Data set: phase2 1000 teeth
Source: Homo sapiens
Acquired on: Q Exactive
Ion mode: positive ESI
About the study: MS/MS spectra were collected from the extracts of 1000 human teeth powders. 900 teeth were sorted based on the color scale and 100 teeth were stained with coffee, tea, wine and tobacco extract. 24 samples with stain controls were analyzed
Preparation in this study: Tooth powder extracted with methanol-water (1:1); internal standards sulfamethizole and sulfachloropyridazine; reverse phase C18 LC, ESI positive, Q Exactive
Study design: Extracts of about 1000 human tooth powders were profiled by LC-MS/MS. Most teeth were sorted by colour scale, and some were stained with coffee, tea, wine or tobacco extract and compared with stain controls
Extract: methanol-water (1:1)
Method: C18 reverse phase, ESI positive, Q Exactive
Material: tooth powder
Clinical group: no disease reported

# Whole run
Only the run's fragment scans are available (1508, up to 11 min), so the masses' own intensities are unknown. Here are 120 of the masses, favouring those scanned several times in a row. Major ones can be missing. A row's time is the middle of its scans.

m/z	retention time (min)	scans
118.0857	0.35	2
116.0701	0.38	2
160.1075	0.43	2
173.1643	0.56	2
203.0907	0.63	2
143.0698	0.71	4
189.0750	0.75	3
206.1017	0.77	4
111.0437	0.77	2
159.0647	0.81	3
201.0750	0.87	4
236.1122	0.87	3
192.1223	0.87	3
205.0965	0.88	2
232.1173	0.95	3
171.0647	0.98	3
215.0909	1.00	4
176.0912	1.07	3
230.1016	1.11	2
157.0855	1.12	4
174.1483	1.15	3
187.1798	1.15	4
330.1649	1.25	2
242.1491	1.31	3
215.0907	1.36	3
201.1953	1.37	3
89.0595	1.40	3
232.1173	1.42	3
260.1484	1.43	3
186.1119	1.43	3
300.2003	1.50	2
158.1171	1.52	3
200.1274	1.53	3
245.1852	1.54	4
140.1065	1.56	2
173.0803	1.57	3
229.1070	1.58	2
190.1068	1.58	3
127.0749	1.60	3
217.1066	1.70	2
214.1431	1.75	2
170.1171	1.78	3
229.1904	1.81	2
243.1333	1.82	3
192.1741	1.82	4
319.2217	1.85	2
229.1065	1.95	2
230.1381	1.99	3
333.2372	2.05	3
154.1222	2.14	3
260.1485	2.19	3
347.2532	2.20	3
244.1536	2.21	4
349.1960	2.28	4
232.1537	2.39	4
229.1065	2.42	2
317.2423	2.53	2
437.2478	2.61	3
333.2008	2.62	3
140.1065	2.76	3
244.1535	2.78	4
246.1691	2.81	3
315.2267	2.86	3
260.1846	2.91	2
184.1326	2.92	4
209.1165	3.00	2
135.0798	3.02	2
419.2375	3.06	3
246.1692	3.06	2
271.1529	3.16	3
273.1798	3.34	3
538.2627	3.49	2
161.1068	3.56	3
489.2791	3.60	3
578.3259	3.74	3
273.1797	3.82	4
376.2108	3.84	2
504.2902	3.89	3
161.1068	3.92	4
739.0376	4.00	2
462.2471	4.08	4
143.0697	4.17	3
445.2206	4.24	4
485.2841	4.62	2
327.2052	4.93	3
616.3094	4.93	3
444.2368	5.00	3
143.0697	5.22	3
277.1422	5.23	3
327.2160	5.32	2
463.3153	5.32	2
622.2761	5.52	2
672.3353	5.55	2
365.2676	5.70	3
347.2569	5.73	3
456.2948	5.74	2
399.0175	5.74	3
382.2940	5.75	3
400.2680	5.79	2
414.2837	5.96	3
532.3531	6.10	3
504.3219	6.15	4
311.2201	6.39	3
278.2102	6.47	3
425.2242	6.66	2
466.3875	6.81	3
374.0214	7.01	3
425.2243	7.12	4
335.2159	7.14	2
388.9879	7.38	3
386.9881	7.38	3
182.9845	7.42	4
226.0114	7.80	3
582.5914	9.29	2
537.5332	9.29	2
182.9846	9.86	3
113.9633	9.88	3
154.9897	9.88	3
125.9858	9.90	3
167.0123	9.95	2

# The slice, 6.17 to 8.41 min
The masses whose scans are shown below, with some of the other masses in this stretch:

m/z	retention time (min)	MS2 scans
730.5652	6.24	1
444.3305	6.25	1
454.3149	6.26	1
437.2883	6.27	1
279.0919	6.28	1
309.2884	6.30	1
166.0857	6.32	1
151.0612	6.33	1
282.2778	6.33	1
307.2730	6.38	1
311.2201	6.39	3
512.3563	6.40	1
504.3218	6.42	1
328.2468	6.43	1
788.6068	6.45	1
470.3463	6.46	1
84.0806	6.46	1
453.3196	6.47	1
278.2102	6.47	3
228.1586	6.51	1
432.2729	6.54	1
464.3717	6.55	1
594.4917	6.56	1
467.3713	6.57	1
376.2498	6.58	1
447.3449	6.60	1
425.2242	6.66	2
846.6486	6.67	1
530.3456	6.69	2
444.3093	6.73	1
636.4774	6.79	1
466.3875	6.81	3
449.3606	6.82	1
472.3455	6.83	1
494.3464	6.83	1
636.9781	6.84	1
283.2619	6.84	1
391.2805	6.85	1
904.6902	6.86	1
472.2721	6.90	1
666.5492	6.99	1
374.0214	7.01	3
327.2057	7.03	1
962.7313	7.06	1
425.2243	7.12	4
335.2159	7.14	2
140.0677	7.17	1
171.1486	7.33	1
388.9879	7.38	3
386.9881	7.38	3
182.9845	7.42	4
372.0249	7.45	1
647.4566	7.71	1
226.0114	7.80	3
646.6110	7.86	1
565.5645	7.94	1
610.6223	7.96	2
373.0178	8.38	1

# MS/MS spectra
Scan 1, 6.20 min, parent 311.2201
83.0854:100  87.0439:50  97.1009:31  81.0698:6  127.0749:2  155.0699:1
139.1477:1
Ion formula probably C18H31O4+. Confidence 0.73.
Peak formulas, by exact mass: 81.0698: C6H9+ | 83.0854: C6H11+ | 87.0439: C4H7O2+ | 97.1009: C7H13+

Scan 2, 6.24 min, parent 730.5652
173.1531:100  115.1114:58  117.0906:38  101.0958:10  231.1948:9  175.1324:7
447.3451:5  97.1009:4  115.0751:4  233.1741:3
C37H80NO12+; most likely C37H76O12 as [M+NH4]+. No structure assigned. Confidence 0.91. Likely class: Organooxygen compounds.
Peak formulas, by exact mass: 97.1009: C7H13+ | 101.0958: C6H13O+ | 115.1114: C7H15O+ | 117.0906: C6H13O2+ | 173.1531: C10H21O2+ | 175.1324: C9H19O3+ | 231.1948: C13H27O3+
Candidates for C37H76O12 [M+NH4]+, with the chance of each: CCCCOCC(C)OCC(C)OCC(C)OCC(C)OCC(C)OCC(C)OCC(C)OCC(C)OCC(C)OCC(C)OCC(C)O, p=38% | CCCCOC(C)COC(C)COC(C)COC(C)COC(C)COC(C)COC(C)COC(C)COC(C)COC(C)COC(C)CO, p=13% | CCCCOCCCOCCCOCCCOCCCOCCCOCCCOCCCOCCCOCCCOCCCOCCCO, p=3% | not listed, p=46%

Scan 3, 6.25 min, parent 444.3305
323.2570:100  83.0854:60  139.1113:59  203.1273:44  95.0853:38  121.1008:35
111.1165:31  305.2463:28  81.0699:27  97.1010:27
Ion formula probably C24H46NO6+. Confidence 0.84.
Peak formulas, by exact mass: 81.0699: C6H9+ | 83.0854: C6H11+ | 95.0853: C7H11+ | 97.1010: C7H13+ | 111.1165: C8H15+ | 121.1008: C9H13+ | 139.1113: C9H15O+ | 203.1273: C10H19O4+ | 323.2570: C20H35O3+ (loss of C4H11NO3)

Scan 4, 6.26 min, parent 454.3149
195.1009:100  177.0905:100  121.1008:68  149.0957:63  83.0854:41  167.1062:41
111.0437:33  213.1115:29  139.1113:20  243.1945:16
Ion formula probably C25H44NO6+. Confidence 0.84.
Peak formulas, by exact mass: 83.0854: C6H11+ | 111.0437: C6H7O2+ | 121.1008: C9H13+ | 139.1113: C9H15O+ | 149.0957: C10H13O+ | 167.1062: C10H15O2+ | 177.0905: C11H13O2+ | 195.1009: C11H15O3+ | 213.1115: C11H17O4+ | 243.1945: C14H27O3+

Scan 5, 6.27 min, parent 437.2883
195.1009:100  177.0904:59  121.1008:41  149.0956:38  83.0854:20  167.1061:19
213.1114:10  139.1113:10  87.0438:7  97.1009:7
Ion formula probably C25H41O6+. Confidence 0.84.
Peak formulas, by exact mass: 83.0854: C6H11+ | 87.0438: C4H7O2+ | 97.1009: C7H13+ | 121.1008: C9H13+ | 139.1113: C9H15O+ | 149.0956: C10H13O+ | 167.1061: C10H15O2+ | 177.0904: C11H13O2+ | 195.1009: C11H15O3+ | 213.1114: C11H17O4+

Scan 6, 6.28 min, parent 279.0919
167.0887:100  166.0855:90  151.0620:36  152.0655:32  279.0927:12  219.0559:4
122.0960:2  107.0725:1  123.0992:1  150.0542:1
Ion formula probably C18H16OP+. The call may need more than this one scan. Much of the strong signal is not assigned to this ion.

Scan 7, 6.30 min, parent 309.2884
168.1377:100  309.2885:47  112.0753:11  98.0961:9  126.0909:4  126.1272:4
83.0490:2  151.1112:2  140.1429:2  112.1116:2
C19H37N2O+; most likely C19H36N2O as [M+H]+. No structure assigned. Confidence 0.95.
Peak formulas, by exact mass: 98.0961: C6H12N+ | 112.0753: C6H10NO+ (loss of C13H27N) | 126.0909: C7H12NO+ (loss of C12H25N) | 168.1377: C10H18NO+ (loss of C9H19N) | 309.2885: C19H37N2O+ (precursor)

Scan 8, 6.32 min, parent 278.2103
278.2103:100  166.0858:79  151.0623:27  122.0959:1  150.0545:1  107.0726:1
Level 2: 2-Ethylhexyl 4-(dimethylamino)benzoate | C17H27NO2 | [M+H]+ | c1cc(N(C)C)ccc1C(=O)OCC(CC)CCCC Ambiguous: Terbucarb (CNC(=O)Oc1c(C(C)(C)C)cc(C)cc1C(C)(C)C) fits too.
Peak formulas, by exact mass: 122.0959: C8H12N+ (loss of C9H16O2) | 150.0545: C8H8NO2+ (loss of C9H20) | 151.0623: C8H9NO2+• | 166.0858: C9H12NO2+ (loss of C8H16) | 278.2103: C17H28NO2+ (precursor)

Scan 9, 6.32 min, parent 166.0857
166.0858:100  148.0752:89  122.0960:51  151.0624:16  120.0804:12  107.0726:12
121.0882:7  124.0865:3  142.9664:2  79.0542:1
Ion formula C9H12NO2+; adduct and structure open. Confidence 1.00.
Peak formulas, by exact mass: 107.0726: C7H9N+• | 120.0804: C8H10N+ (loss of CH2O2) | 122.0960: C8H12N+ (loss of CO2) | 148.0752: C9H10NO+ (loss of H2O) | 151.0624: C8H9NO2+• | 166.0858: C9H12NO2+ (precursor)

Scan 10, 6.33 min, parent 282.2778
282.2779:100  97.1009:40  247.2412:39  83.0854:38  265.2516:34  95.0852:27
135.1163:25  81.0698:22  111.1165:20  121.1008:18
C18H35NO, seen as [M+H]+: FA 18:1 amide. Belongs to fatty acid amide.
Peak formulas, by exact mass: 81.0698: C6H9+ | 83.0854: C6H11+ (loss of C12H25NO) | 95.0852: C7H11+ (loss of C11H25NO) | 97.1009: C7H13+ (loss of C11H23NO) | 111.1165: C8H15+ (loss of C10H21NO) | 121.1008: C9H13+ | 135.1163: C10H15+ | 247.2412: C18H31+ (loss of H2O + NH3) | 265.2516: C18H33O+ (loss of NH3) | 282.2779: C18H36NO+ (precursor)

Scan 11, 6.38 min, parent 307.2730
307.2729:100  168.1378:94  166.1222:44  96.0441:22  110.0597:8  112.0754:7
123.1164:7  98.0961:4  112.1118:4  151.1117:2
Ranked ion formulas (unconfirmed): C19H35N2O+, score 0.68. Top candidate: [M+H]+ of C19H34N2O. Assuming C19H35N2O+: peaks explained: 168.1378 C10H18NO+, 166.1222 C10H16NO+, 123.1164 C9H15+, 112.1118 C7H14N+, 112.0754 C6H10NO+, 110.0597 C6H8NO+, 98.0961 C6H12N+, 96.0441 C5H6NO+.

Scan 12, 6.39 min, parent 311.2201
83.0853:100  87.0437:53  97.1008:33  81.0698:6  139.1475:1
Ion formula probably C18H31O4+. Confidence 0.73.
Peak formulas, by exact mass: 81.0698: C6H9+ | 83.0853: C6H11+ | 87.0437: C4H7O2+ | 97.1008: C7H13+

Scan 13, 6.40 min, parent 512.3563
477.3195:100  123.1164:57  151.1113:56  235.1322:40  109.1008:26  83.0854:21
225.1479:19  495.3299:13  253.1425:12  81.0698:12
Ion formula C28H50NO7+; adduct and structure open. Confidence 0.99.
Peak formulas, by exact mass: 81.0698: C6H9+ | 83.0854: C6H11+ | 109.1008: C8H13+ | 123.1164: C9H15+ | 151.1113: C10H15O+ | 225.1479: C13H21O3+ | 235.1322: C14H19O3+ | 253.1425: C14H21O4+ | 477.3195: C28H45O6+ (loss of H2O + NH3) | 495.3299: C28H47O7+ (loss of NH3)

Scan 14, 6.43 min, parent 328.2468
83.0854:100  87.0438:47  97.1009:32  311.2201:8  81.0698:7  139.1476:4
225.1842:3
Ion formula C18H34NO4+; adduct and structure open. Confidence 1.00.
Peak formulas, by exact mass: 81.0698: C6H9+ | 83.0854: C6H11+ | 87.0438: C4H7O2+ | 97.1009: C7H13+ | 311.2201: C18H31O4+ (loss of NH3)

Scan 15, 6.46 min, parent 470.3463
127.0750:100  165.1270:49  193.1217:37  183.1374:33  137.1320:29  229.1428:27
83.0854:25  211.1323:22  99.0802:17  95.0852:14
Ion formula probably C26H48NO6+. Confidence 0.84.
Peak formulas, by exact mass: 83.0854: C6H11+ | 95.0852: C7H11+ | 99.0802: C6H11O+ | 127.0750: C7H11O2+ | 137.1320: C10H17+ | 165.1270: C11H17O+ | 183.1374: C11H19O2+ | 193.1217: C12H17O2+ | 211.1323: C12H19O3+ | 229.1428: C12H21O4+

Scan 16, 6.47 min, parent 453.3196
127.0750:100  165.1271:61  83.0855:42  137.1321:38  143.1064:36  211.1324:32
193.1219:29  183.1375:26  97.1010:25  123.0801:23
Ion formula probably C26H45O6+. Confidence 0.80.
Peak formulas, by exact mass: 83.0855: C6H11+ | 97.1010: C7H13+ | 123.0801: C8H11O+ | 127.0750: C7H11O2+ | 137.1321: C10H17+ | 143.1064: C8H15O2+ | 165.1271: C11H17O+ | 183.1375: C11H19O2+ | 193.1219: C12H17O2+ | 211.1324: C12H19O3+

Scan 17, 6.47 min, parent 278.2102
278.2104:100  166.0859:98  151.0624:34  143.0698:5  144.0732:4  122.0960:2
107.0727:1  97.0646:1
Best structure, with high confidence: 2-Ethylhexyl 4-(dimethylamino)benzoate, CCCCC(CC)COC(=O)c1ccc(N(C)C)cc1 (C17H27NO2, [M+H]+). Confidence 0.93. Likely class: Benzene and substituted derivatives.
Peak formulas, by exact mass: 151.0624: C8H9NO2+• | 166.0859: C9H12NO2+ (piece *OC(=O)c1ccc(N(C)C)cc1) | 278.2104: C17H28NO2+ (precursor)
Candidates for C17H27NO2 [M+H]+, with the chance of each: 2-Ethylhexyl 4-(dimethylamino)benzoate, CCCCC(CC)COC(=O)c1ccc(N(C)C)cc1, p=93% | not listed, p=7%

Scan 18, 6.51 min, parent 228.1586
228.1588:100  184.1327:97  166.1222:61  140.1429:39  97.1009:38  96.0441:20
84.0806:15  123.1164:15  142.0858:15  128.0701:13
Ion formula C12H22NO3+; adduct and structure open. Confidence 0.99.
Peak formulas, by exact mass: 84.0806: C5H10N+ (loss of C7H12O3) | 96.0441: C5H6NO+ (loss of C7H16O2) | 97.1009: C7H13+ (loss of C5H9NO3) | 123.1164: C9H15+ (loss of C3H7NO3) | 128.0701: C6H10NO2+ (loss of C6H12O) | 140.1429: C9H18N+ (loss of C3H4O3) | 142.0858: C7H12NO2+ (loss of C5H10O) | 166.1222: C10H16NO+ (loss of C2H6O2) | 184.1327: C10H18NO2+ (loss of C2H4O) | 228.1588: C12H22NO3+ (precursor)

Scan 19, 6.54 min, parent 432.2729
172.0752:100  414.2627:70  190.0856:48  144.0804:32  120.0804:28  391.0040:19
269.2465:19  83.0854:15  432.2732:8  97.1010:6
Ion formula probably C25H38NO5+. Confidence 0.82.
Peak formulas, by exact mass: 83.0854: C6H11+ | 97.1010: C7H13+ | 120.0804: C8H10N+ | 144.0804: C10H10N+ | 172.0752: C11H10NO+ | 190.0856: C11H12NO2+ | 269.2465: C17H33O2+ (loss of C8H5NO3) | 414.2627: C25H36NO4+ (loss of H2O) | 432.2732: C25H38NO5+ (precursor)

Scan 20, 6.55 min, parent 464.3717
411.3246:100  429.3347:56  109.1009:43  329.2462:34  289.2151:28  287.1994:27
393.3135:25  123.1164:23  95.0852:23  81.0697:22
Ion formula C28H50NO4+; adduct and structure open. Confidence 1.00.
Peak formulas, by exact mass: 81.0697: C6H9+ | 95.0852: C7H11+ | 109.1009: C8H13+ | 123.1164: C9H15+ | 289.2151: C19H29O2+ (loss of C9H21NO2) | 393.3135: C28H41O+ | 411.3246: C28H43O2+ (loss of 2 H2O + NH3) | 429.3347: C28H45O3+ (loss of H2O + NH3)

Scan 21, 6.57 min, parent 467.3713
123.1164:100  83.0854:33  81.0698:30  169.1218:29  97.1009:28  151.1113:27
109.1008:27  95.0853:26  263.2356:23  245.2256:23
Ion formula C28H51O5+; adduct and structure open. Confidence 0.91.
Peak formulas, by exact mass: 81.0698: C6H9+ | 83.0854: C6H11+ | 95.0853: C7H11+ | 97.1009: C7H13+ | 109.1008: C8H13+ | 123.1164: C9H15+ | 151.1113: C10H15O+ | 169.1218: C10H17O2+ | 245.2256: C18H29+ | 263.2356: C18H31O+

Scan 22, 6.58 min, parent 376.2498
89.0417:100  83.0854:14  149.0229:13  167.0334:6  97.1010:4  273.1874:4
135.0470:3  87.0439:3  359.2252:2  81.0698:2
Formula only (level 4): C19H37NO4S, [M+H]+.
Peak formulas, by exact mass: 83.0854: C6H11+ | 89.0417: C4H9S+ | 97.1010: C7H13+

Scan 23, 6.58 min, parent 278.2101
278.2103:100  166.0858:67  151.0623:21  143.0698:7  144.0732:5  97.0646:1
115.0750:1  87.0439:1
Best structure, with high confidence: 2-Ethylhexyl 4-(dimethylamino)benzoate, CCCCC(CC)COC(=O)c1ccc(N(C)C)cc1 (C17H27NO2, [M+H]+). Confidence 0.91. Likely class: Benzene and substituted derivatives.
Peak formulas, by exact mass: 151.0623: C8H9NO2+• | 166.0858: C9H12NO2+ (piece *OC(=O)c1ccc(N(C)C)cc1) | 278.2103: C17H28NO2+ (precursor)
Candidates for C17H27NO2 [M+H]+, with the chance of each: 2-Ethylhexyl 4-(dimethylamino)benzoate, CCCCC(CC)COC(=O)c1ccc(N(C)C)cc1, p=91% | not listed, p=9%

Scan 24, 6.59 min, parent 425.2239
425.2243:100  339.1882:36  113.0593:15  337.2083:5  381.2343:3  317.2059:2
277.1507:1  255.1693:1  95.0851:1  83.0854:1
C19H34N2NaO7+; most likely C19H34N2O7 as [M+Na]+. No structure assigned. Confidence 0.88. Likely class: Carboxylic acids and derivatives.
Peak formulas, by exact mass: 113.0593: C6H9O2+ | 317.2059: C15H29N2O5+ (loss of C4H5NaO2) | 337.2083: C16H30N2NaO4+ (loss of C3H4O3) | 339.1882: C15H28N2NaO5+ (loss of C4H6O2) | 381.2343: C18H34N2NaO5+ (loss of CO2) | 425.2243: C19H34N2NaO7+ (precursor)
Candidates for C19H34N2O7 [M+Na]+, with the chance of each: C=C(C)C(=O)OCCOC(=O)NCC(C)(C)CC(C)CCNC(=O)OCCO, p=11% | C=C(C)C(=O)OCCOC(=O)NCCC(C)CC(C)(C)CNC(=O)OCCO, p=9% | C=C(C)C(=O)OCCOC(=O)NCC(C)CC(C)(C)CCNC(=O)OCCO (in silico), p=7% | C=C(C)C(=O)OCCOC(=O)NCCC(C)(C)CC(C)CNC(=O)OCCO (in silico), p=6% | not listed, p=67%

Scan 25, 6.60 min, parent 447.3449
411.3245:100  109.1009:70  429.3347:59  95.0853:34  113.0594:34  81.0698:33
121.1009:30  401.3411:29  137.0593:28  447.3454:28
Ion formula C28H47O4+; adduct and structure open. Confidence 1.00.
Peak formulas, by exact mass: 81.0698: C6H9+ | 95.0853: C7H11+ | 109.1009: C8H13+ | 113.0594: C6H9O2+ | 121.1009: C9H13+ | 137.0593: C8H9O2+ | 401.3411: C27H45O2+ (loss of CH2O2) | 411.3245: C28H43O2+ (loss of 2 H2O) | 429.3347: C28H45O3+ (loss of H2O) | 447.3454: C28H47O4+ (precursor)

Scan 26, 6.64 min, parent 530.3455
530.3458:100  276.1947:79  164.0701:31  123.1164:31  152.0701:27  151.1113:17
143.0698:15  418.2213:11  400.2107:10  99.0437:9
Ion formula C31H48NO6+; adduct and structure open. Confidence 0.94.
Peak formulas, by exact mass: 99.0437: C5H7O2+ | 123.1164: C9H15+ | 143.0698: C7H11O3+ | 151.1113: C10H15O+ | 152.0701: C8H10NO2+ | 164.0701: C9H10NO2+ | 276.1947: C17H26NO2+ | 400.2107: C23H30NO5+ (loss of C8H18O) | 418.2213: C23H32NO6+ (loss of C8H16) | 530.3458: C31H48NO6+ (precursor)

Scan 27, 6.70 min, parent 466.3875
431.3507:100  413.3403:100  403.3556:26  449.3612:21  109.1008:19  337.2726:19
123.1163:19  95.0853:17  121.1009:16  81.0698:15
Ion formula C28H52NO4+; adduct and structure open. Confidence 0.99.
Peak formulas, by exact mass: 81.0698: C6H9+ | 95.0853: C7H11+ | 109.1008: C8H13+ | 121.1009: C9H13+ | 123.1163: C9H15+ | 337.2726: C21H37O3+ (loss of C7H15NO) | 403.3556: C27H47O2+ (loss of CH5NO2) | 413.3403: C28H45O2+ (loss of 2 H2O + NH3) | 431.3507: C28H47O3+ (loss of H2O + NH3) | 449.3612: C28H49O4+ (loss of NH3)

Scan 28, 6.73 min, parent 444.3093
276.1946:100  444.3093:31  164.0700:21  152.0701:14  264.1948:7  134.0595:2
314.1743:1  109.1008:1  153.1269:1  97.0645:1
Ion formula C27H42NO4+; adduct and structure open. Confidence 0.97.
Peak formulas, by exact mass: 152.0701: C8H10NO2+ | 164.0700: C9H10NO2+ | 264.1948: C16H26NO2+ (loss of C11H16O2) | 276.1946: C17H26NO2+ (loss of C10H16O2) | 444.3093: C27H42NO4+ (precursor)

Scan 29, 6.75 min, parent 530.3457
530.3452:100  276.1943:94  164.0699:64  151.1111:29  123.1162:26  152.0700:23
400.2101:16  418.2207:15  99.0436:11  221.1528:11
Ion formula C31H48NO6+; adduct and structure open. Confidence 0.94.
Peak formulas, by exact mass: 99.0436: C5H7O2+ | 123.1162: C9H15+ | 151.1111: C10H15O+ | 152.0700: C8H10NO2+ | 164.0699: C9H10NO2+ | 221.1528: C14H21O2+ | 276.1943: C17H26NO2+ | 400.2101: C23H30NO5+ (loss of C8H18O) | 418.2207: C23H32NO6+ (loss of C8H16) | 530.3452: C31H48NO6+ (precursor)

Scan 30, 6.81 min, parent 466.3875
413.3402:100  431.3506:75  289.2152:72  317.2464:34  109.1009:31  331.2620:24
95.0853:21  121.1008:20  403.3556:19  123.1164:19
C28H52NO4+; most likely C28H48O4 as [M+NH4]+. No structure assigned. Confidence 0.96.
Peak formulas, by exact mass: 95.0853: C7H11+ | 109.1009: C8H13+ | 121.1008: C9H13+ | 123.1164: C9H15+ | 403.3556: C27H47O2+ (loss of CH5NO2) | 413.3402: C28H45O2+ (loss of 2 H2O + NH3) | 431.3506: C28H47O3+ (loss of H2O + NH3)

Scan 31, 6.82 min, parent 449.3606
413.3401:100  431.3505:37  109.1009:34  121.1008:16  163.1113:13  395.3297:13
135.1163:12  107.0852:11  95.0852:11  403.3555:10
Elutes with scan 30, and together they fit one molecule, C28H48O4, as [M+NH4]+ there and [M+H]+ here. So this ion is probably C28H49O4+.
Peak formulas, by exact mass: 95.0852: C7H11+ | 107.0852: C8H11+ | 109.1009: C8H13+ | 121.1008: C9H13+ | 135.1163: C10H15+ | 163.1113: C11H15O+ | 395.3297: C28H43O+ (loss of 3 H2O) | 403.3555: C27H47O2+ (loss of CH2O2) | 413.3401: C28H45O2+ (loss of 2 H2O) | 431.3505: C28H47O3+ (loss of H2O)

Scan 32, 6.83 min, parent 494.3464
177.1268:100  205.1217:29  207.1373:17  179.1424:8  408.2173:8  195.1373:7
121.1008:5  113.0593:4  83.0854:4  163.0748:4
C28H48NO6+; most likely C28H44O6 as [M+NH4]+. No structure assigned. Confidence 0.96.
Peak formulas, by exact mass: 83.0854: C6H11+ | 113.0593: C6H9O2+ | 121.1008: C9H13+ | 177.1268: C12H17O+ | 179.1424: C12H19O+ | 195.1373: C12H19O2+ | 205.1217: C13H17O2+ | 207.1373: C13H19O2+

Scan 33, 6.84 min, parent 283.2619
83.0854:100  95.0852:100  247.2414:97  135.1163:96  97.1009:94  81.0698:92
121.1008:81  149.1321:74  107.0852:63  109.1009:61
Ion formula C18H35O2+; adduct and structure open. Confidence 1.00.
Peak formulas, by exact mass: 81.0698: C6H9+ | 83.0854: C6H11+ | 95.0852: C7H11+ (loss of C11H24O2) | 97.1009: C7H13+ (loss of C11H22O2) | 107.0852: C8H11+ | 109.1009: C8H13+ (loss of C10H22O2) | 121.1008: C9H13+ | 135.1163: C10H15+ | 149.1321: C11H17+ | 247.2414: C18H31+ (loss of 2 H2O)

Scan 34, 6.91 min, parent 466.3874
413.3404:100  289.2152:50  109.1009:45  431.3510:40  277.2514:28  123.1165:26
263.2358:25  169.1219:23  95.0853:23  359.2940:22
Ion formula C28H52NO4+; adduct and structure open. Confidence 1.00.
Peak formulas, by exact mass: 95.0853: C7H11+ | 109.1009: C8H13+ | 123.1165: C9H15+ | 169.1219: C10H17O2+ | 263.2358: C18H31O+ | 277.2514: C19H33O+ (loss of C9H19NO3) | 413.3404: C28H45O2+ (loss of 2 H2O + NH3) | 431.3510: C28H47O3+ (loss of H2O + NH3)

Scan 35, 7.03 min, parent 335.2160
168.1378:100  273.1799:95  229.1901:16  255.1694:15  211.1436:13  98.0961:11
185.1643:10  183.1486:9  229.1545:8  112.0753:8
C15H31N2O6+; most likely C15H30N2O6 as [M+H]+. No structure assigned. Confidence 1.00. Likely class: Carboxylic acids and derivatives.
Peak formulas, by exact mass: 98.0961: C6H12N+ | 112.0753: C6H10NO+ | 168.1378: C10H18NO+ (loss of C5H13NO5) | 183.1486: C10H19N2O+ (loss of C5H12O5) | 185.1643: C10H21N2O+ (loss of C5H10O5) | 229.1545: C11H21N2O3+ (loss of C4H10O3) | 229.1901: C12H25N2O2+ (loss of C3H6O4) | 255.1694: C13H23N2O3+ | 273.1799: C13H25N2O4+ (loss of C2H6O2)
Candidates for C15H30N2O6 [M+H]+, with the chance of each: CC(CCNC(=O)OCCO)CC(C)(C)CNC(=O)OCCO, p=19% | CC(CNC(=O)OCCO)CC(C)(C)CCNC(=O)OCCO, p=11% | O=C(NCCCCCCCCCNC(=O)OCCO)OCCO (in silico), p=4% | not listed, p=66%

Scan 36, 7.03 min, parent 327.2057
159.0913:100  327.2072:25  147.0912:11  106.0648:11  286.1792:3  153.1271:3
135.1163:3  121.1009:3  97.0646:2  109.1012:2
C20H27N2O2+; most likely C20H26N2O2 as [M+H]+. No structure assigned. Confidence 0.94.
Peak formulas, by exact mass: 106.0648: C7H8N+ | 147.0912: C9H11N2+ (loss of C11H16O2) | 159.0913: C10H11N2+ (loss of C10H16O2) | 327.2072: C20H27N2O2+ (precursor)

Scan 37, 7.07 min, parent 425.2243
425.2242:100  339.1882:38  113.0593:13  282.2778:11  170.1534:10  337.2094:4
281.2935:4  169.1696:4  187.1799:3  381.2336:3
C19H34N2NaO7+; most likely C19H34N2O7 as [M+Na]+. No structure assigned. Confidence 0.84. Likely class: Carboxylic acids and derivatives.
Peak formulas, by exact mass: 113.0593: C6H9O2+ | 169.1696: C10H21N2+ | 170.1534: C10H20NO+ | 187.1799: C10H23N2O+ | 337.2094: C16H30N2NaO4+ (loss of C3H4O3) | 339.1882: C15H28N2NaO5+ (loss of C4H6O2) | 425.2242: C19H34N2NaO7+ (precursor)
Candidates for C19H34N2O7 [M+Na]+, with the chance of each: C=C(C)C(=O)OCCOC(=O)NCC(C)(C)CC(C)CCNC(=O)OCCO, p=11% | C=C(C)C(=O)OCCOC(=O)NCCC(C)CC(C)(C)CNC(=O)OCCO, p=9% | C=C(C)C(=O)OCCOC(=O)NCC(C)CC(C)(C)CCNC(=O)OCCO (in silico), p=7% | C=C(C)C(=O)OCCOC(=O)NCCC(C)(C)CC(C)CNC(=O)OCCO (in silico), p=6% | not listed, p=67%

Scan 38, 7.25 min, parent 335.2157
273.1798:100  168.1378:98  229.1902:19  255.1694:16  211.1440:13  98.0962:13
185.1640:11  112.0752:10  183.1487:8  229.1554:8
C15H31N2O6+; most likely C15H30N2O6 as [M+H]+. No structure assigned. Confidence 1.00. Likely class: Carboxylic acids and derivatives.
Peak formulas, by exact mass: 98.0962: C6H12N+ | 112.0752: C6H10NO+ | 168.1378: C10H18NO+ (loss of C5H13NO5) | 183.1487: C10H19N2O+ (loss of C5H12O5) | 185.1640: C10H21N2O+ (loss of C5H10O5) | 229.1902: C12H25N2O2+ (loss of C3H6O4) | 255.1694: C13H23N2O3+ | 273.1798: C13H25N2O4+ (loss of C2H6O2)
Candidates for C15H30N2O6 [M+H]+, with the chance of each: CC(CCNC(=O)OCCO)CC(C)(C)CNC(=O)OCCO, p=19% | CC(CNC(=O)OCCO)CC(C)(C)CCNC(=O)OCCO, p=11% | O=C(NCCCCCCCCCNC(=O)OCCO)OCCO (in silico), p=4% | not listed, p=66%

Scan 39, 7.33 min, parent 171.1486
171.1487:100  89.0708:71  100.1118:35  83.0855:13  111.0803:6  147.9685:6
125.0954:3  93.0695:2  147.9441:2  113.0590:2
C9H19N2O+; most likely C9H18N2O as [M+H]+. No structure assigned. Confidence 0.97.
Peak formulas, by exact mass: 83.0855: C6H11+ (loss of C3H8N2O) | 89.0708: C3H9N2O+ (loss of C6H10) | 100.1118: C6H14N+ (loss of C3H5NO) | 111.0803: C7H11O+ (loss of C2H8N2) | 125.0954: C8H13O+ (loss of CH6N2) | 171.1487: C9H19N2O+ (precursor)
Candidates for C9H18N2O [M+H]+, with the chance of each: 1-Cyclohexyl-3-ethylurea, CCNC(=O)NC1CCCCC1, p=24% | 2-amino-N-cyclohexylpropanamide, CC(N)C(=O)NC1CCCCC1, p=7% | not listed, p=69%

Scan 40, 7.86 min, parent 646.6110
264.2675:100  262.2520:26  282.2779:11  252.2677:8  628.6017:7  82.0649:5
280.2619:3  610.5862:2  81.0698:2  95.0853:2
The fragments point to ceramide: Cer 18:1;O2/24:2, C42H79NO3, [M+H]+.
Peak formulas, by exact mass: 82.0649: C5H8N+ | 252.2677: C17H34N+ | 262.2520: C18H32N+ | 264.2675: C18H34N+ | 282.2779: C18H36NO+ | 628.6017: C42H78NO2+ (loss of H2O)

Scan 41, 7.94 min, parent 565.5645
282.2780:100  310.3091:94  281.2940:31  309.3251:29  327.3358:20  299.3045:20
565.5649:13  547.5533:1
Ion formula C36H73N2O2+; adduct and structure open. Confidence 1.00. Likely class: Fatty Acyls.
Peak formulas, by exact mass: 281.2940: C18H37N2+ | 282.2780: C18H36NO+ | 299.3045: C18H39N2O+ | 309.3251: C20H41N2+ | 310.3091: C20H40NO+ | 327.3358: C20H43N2O+ | 565.5649: C36H73N2O2+ (precursor)

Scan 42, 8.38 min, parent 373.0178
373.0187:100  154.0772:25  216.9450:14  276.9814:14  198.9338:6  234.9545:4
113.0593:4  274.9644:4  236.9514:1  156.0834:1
Reads as inorganic or metal-containing ion. Confidence 0.80.

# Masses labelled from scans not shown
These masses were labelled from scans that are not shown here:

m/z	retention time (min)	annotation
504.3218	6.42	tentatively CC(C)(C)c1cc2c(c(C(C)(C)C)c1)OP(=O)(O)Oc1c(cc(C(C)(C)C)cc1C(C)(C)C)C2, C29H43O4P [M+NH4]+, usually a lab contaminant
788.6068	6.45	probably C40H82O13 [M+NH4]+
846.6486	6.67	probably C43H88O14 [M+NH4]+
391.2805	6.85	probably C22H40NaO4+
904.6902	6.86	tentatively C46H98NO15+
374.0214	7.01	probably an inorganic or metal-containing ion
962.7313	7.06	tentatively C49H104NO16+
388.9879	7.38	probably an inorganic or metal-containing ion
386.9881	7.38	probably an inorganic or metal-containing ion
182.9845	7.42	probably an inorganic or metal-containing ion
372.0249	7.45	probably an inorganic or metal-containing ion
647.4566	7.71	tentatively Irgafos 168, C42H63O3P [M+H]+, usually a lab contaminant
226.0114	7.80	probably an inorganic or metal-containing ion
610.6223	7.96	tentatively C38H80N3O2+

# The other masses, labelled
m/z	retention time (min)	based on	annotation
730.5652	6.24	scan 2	probably C37H76O12 [M+NH4]+
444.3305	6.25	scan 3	tentatively C24H46NO6+
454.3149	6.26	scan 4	tentatively C25H44NO6+
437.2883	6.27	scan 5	tentatively C25H41O6+
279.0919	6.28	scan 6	tentatively C18H16OP+ (the spectrum may be mixed)
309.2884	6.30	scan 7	probably C19H36N2O [M+H]+
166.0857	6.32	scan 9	C9H12NO2+
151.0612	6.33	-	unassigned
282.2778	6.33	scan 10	putatively FA 18:1 amide, C18H35NO [M+H]+, usually a lab contaminant
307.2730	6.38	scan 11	unassigned
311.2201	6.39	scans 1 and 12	tentatively C18H31O4+
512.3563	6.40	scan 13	C28H50NO7+
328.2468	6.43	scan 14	C18H34NO4+
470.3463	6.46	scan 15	tentatively C26H48NO6+
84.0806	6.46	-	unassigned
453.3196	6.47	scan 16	tentatively C26H45O6+
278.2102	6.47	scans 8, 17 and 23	putatively 2-Ethylhexyl 4-(dimethylamino)benzoate or an isomer, C17H27NO2 [M+H]+
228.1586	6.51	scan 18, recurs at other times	C12H22NO3+ (perhaps background, or a peak's tail)
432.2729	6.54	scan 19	tentatively C25H38NO5+
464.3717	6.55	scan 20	C28H50NO4+
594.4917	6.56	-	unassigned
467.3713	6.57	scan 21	C28H51O5+
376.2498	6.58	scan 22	probably C19H37NO4S [M+H]+
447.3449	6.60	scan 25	C28H47O4+
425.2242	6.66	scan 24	probably C19H34N2O7 [M+Na]+
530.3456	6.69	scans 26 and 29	C31H48NO6+
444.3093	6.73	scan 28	C27H42NO4+
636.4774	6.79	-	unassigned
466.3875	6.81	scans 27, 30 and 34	probably C28H48O4 [M+NH4]+
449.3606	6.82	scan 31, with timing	probably [M+H]+ of the molecule that gives 466.3875 (C28H48O4)
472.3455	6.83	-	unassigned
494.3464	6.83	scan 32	probably C28H44O6 [M+NH4]+
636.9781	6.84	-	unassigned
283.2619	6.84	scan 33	C18H35O2+
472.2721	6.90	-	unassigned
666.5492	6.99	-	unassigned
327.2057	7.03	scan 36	probably C20H26N2O2 [M+H]+
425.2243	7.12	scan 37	probably C19H34N2O7 [M+Na]+
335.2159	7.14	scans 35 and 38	probably C15H30N2O6 [M+H]+
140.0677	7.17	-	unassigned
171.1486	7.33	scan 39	probably C9H18N2O [M+H]+
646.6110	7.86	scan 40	Cer 18:1;O2/24:2, C42H79NO3 [M+H]+
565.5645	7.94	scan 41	C36H73N2O2+
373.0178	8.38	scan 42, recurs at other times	probably an inorganic or metal-containing ion (perhaps background, or a peak's tail)

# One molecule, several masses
- At 6.81 min, 2 masses probably come from one molecule, C28H48O4: 466.3875 [M+NH4]+ and 449.3606 [M+H]+.